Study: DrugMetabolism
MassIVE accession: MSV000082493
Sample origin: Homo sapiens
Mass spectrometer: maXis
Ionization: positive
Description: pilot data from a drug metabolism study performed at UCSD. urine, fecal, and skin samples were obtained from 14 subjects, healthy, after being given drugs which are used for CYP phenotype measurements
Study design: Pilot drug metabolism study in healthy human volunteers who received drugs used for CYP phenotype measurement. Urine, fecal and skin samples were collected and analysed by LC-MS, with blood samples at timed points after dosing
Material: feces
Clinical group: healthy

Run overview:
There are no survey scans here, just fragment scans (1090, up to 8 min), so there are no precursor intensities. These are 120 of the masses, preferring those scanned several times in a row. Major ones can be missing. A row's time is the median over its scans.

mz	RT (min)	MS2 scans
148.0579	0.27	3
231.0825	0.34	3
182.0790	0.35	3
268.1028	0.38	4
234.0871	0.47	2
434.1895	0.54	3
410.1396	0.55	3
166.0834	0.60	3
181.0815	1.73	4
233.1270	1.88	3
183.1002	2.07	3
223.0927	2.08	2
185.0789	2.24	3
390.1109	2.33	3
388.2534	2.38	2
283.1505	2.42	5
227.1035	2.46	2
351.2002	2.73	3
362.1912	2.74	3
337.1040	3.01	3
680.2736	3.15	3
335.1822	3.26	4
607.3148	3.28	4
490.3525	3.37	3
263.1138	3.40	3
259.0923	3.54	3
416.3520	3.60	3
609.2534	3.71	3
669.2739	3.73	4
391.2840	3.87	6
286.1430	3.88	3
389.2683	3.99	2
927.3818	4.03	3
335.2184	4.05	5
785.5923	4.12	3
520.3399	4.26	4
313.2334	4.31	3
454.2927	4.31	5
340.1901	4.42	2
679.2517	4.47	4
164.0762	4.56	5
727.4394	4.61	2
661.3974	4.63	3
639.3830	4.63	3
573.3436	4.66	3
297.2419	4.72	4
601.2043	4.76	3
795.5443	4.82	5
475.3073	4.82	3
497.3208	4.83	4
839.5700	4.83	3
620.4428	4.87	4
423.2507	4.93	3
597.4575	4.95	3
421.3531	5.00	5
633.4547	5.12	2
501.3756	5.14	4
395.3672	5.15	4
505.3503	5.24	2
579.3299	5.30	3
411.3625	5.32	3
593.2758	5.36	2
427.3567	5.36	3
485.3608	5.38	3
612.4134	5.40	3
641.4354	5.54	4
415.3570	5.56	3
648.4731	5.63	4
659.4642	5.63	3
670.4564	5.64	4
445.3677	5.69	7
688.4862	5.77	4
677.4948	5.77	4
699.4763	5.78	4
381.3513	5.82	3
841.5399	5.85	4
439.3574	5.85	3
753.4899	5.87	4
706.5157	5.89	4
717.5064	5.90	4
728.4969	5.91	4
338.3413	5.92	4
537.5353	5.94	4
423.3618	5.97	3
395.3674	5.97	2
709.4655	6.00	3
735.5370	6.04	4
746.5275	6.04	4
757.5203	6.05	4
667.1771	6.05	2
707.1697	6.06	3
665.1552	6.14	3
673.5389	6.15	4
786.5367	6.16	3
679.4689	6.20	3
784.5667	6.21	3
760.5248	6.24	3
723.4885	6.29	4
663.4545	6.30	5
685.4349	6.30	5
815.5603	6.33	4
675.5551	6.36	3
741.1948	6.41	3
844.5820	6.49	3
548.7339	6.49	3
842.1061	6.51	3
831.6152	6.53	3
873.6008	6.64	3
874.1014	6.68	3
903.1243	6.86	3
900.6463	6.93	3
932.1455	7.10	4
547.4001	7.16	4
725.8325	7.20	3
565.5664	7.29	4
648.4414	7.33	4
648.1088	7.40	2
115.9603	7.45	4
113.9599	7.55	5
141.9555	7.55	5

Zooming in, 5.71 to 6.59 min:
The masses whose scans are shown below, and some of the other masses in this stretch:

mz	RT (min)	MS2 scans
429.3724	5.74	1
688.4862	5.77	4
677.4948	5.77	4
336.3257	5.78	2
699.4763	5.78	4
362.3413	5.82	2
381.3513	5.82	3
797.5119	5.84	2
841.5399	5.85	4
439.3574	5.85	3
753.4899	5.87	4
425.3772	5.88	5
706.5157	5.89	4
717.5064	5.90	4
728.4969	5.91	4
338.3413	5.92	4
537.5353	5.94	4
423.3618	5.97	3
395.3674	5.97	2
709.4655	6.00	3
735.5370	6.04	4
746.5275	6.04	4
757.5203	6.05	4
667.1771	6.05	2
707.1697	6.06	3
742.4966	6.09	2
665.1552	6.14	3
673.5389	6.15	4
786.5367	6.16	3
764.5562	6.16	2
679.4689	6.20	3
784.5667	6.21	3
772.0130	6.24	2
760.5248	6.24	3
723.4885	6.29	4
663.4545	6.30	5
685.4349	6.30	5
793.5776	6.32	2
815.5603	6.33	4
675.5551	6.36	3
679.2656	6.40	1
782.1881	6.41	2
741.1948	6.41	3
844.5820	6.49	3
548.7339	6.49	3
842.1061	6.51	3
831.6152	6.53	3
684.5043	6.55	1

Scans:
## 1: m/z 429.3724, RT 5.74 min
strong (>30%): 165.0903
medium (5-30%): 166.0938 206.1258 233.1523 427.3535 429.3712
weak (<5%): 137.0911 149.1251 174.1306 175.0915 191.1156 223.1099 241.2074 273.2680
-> Ion formula probably C29H49O2+.
Fragment ions: 165.0903 C10H13O2+; 233.1523 C15H21O2+ (loss of C14H28); 429.3712 C29H49O2+ (precursor)

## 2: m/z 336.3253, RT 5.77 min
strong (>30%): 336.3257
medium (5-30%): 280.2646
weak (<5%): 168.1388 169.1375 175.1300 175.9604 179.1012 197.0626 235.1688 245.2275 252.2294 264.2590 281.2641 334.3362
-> Ion formula probably C22H42NO+. This scan alone may not settle the call.

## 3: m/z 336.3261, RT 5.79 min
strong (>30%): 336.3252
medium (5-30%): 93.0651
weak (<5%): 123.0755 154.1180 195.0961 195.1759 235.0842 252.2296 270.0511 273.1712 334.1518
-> Ion formula probably C22H42NO+. This scan alone may not settle the call.

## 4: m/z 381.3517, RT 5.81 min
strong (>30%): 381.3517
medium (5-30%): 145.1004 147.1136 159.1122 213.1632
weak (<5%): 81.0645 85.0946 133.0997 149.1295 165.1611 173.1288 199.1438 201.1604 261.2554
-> Ion formula probably C28H45+.

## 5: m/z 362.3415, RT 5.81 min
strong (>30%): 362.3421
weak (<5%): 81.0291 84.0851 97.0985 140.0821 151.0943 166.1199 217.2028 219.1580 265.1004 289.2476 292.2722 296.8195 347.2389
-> Ion formula C24H44NO+; adduct and structure open. This scan alone may not settle the call.

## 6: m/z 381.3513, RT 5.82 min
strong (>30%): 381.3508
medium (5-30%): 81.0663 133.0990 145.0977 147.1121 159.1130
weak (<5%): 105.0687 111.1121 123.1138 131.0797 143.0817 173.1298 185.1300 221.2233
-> Ion formula probably C28H45+. This scan alone may not settle the call.

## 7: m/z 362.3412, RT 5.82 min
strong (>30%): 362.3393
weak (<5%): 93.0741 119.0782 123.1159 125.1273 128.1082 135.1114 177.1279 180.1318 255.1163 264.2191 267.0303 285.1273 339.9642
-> Ion formula C24H44NO+; adduct and structure open. This scan alone may not settle the call.

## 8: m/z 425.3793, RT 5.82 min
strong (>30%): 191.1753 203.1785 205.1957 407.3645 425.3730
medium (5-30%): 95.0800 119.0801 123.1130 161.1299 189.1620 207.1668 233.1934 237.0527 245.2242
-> Ion formula C30H49O+; adduct and structure open.

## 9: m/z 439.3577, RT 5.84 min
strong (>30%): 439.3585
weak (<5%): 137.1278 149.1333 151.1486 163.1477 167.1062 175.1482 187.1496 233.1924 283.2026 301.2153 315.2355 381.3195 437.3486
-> Ion formula probably C30H47O2+.

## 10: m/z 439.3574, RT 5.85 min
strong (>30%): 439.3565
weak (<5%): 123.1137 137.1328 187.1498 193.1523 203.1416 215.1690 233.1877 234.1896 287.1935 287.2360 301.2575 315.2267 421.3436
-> Ion formula probably C30H47O2+.

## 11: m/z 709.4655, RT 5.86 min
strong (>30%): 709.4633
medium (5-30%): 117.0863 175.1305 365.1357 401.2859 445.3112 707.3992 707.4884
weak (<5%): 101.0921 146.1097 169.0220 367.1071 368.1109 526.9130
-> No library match. No formula scored well. Low-mass fragments fit 169.0220 C6H5N2O4+.

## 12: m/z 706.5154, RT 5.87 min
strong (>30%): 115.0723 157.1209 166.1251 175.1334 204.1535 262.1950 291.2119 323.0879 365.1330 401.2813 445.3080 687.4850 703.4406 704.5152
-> Ion formula probably C41H73NO6P+. Another ion of the same compound would help confirm this.

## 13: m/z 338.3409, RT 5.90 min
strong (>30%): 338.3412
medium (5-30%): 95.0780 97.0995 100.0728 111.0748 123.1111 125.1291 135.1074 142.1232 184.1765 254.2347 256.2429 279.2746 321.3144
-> Ion formula probably C22H44NO+.

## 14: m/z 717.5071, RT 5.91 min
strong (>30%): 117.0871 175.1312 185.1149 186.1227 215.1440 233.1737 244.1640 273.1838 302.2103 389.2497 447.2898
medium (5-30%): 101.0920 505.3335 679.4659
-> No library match. Ranked ion formulas (unconfirmed): C46H69O6+ 0.19.

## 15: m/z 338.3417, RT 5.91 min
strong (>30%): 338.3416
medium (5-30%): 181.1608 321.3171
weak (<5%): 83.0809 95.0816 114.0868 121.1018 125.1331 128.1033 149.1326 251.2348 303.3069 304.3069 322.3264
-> A weak lead: FA 22:1 amide, C22H43NO, [M+H]+.

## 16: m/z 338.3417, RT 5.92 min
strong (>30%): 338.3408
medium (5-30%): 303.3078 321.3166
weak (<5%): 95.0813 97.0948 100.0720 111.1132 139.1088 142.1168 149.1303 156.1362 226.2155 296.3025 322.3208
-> Likely the lipid FA 22:1 amide (C22H43NO, [M+H]+).

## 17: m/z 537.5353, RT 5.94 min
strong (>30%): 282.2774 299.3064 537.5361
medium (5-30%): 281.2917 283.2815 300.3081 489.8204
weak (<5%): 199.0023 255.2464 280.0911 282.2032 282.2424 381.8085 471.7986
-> [M+H]+ of C34H68N2O2; a weak lead is N-[2-(hexadecanoylamino)ethyl]hexadecanamide, CCCCCCCCCCCCCCCC(=O)NCCNC(=O)CCCCCCCCCCCCCCC or something close to it. Likely class: Fatty Acyls. This scan alone may not settle the call.
Fragment ions: 281.2917 C18H37N2+; 282.2424 C17H32NO2+; 282.2774 C18H36NO+; 299.3064 C18H39N2O+; 537.5361 C34H69N2O2+ (precursor)

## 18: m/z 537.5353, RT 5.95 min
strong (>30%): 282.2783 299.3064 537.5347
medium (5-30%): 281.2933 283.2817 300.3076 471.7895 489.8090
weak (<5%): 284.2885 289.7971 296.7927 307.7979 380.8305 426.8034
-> [M+H]+ of C34H68N2O2; a weak lead is N-[2-(hexadecanoylamino)ethyl]hexadecanamide, CCCCCCCCCCCCCCCC(=O)NCCNC(=O)CCCCCCCCCCCCCCC or something close to it. Likely class: Fatty Acyls. This scan alone may not settle the call.
Fragment ions: 281.2933 C18H37N2+; 282.2783 C18H36NO+; 299.3064 C18H39N2O+; 537.5347 C34H69N2O2+ (precursor)

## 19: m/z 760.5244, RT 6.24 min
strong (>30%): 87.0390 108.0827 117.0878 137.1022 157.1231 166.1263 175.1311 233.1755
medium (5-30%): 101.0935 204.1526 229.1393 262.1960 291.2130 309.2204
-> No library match. No formula scored well. Low-mass fragments fit 157.1231 C9H17O2+.

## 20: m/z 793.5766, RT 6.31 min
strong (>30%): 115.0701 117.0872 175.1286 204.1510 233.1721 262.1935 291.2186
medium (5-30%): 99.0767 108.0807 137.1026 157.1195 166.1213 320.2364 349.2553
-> Ion formula probably C44H83NaO8P+. Another ion of the same compound would help confirm this.

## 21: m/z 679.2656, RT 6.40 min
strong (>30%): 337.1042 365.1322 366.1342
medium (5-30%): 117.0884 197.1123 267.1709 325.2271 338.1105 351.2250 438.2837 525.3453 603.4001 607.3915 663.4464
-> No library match. No formula scored well.

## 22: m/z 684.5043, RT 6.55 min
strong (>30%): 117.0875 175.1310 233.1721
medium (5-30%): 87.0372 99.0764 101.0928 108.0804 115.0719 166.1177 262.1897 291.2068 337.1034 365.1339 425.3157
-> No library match. No formula scored well.

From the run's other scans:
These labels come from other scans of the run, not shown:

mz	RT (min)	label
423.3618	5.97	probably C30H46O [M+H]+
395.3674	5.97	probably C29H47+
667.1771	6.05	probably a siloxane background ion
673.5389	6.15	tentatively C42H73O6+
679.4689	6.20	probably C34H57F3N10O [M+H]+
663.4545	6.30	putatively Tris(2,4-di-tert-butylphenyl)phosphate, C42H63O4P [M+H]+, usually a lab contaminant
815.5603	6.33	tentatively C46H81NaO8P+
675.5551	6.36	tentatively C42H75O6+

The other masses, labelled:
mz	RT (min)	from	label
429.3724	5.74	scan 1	tentatively C29H49O2+
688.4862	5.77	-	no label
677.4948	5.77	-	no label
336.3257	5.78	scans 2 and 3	tentatively C22H42NO+
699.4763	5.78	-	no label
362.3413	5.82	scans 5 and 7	probably C24H44NO+
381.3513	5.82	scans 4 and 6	tentatively C28H45+
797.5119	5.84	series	probably a PEG-type polymer or detergent, in a series with steps of C2H4O
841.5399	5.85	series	probably a PEG-type polymer or detergent, in a series with steps of C2H4O
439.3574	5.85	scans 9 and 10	tentatively C30H47O2+
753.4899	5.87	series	probably a PEG-type polymer or detergent, in a series with steps of C2H4O
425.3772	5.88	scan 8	probably C30H49O+
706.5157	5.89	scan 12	tentatively C41H73NO6P+
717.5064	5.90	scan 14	no label
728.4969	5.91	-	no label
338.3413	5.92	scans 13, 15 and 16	likely FA 22:1 amide, C22H43NO [M+H]+, usually a lab contaminant
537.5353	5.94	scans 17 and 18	tentatively N-[2-(hexadecanoylamino)ethyl]hexadecanamide or an isomer, C34H68N2O2 [M+H]+, usually a lab contaminant
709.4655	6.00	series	probably a PEG-type polymer or detergent, in a series with steps of C2H4O
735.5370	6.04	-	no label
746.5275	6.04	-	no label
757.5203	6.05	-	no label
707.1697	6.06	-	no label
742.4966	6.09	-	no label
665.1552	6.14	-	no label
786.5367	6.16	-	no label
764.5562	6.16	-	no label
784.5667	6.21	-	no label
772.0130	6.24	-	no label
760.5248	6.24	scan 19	no label
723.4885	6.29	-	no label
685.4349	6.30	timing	probably [M+Na]+ of the molecule that gives 663.4545 (putatively Tris(2,4-di-tert-butylphenyl)phosphate), usually a lab contaminant
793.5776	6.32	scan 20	tentatively C44H83NaO8P+
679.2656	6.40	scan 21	no label
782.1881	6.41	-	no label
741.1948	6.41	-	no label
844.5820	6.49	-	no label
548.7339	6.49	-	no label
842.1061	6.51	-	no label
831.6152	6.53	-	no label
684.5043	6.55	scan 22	no label

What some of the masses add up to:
- At 6.30 min, 2 masses probably come from one molecule, putatively Tris(2,4-di-tert-butylphenyl)phosphate (C42H63O4P), usually a lab contaminant: 663.4545 [M+H]+ and 685.4349 [M+Na]+.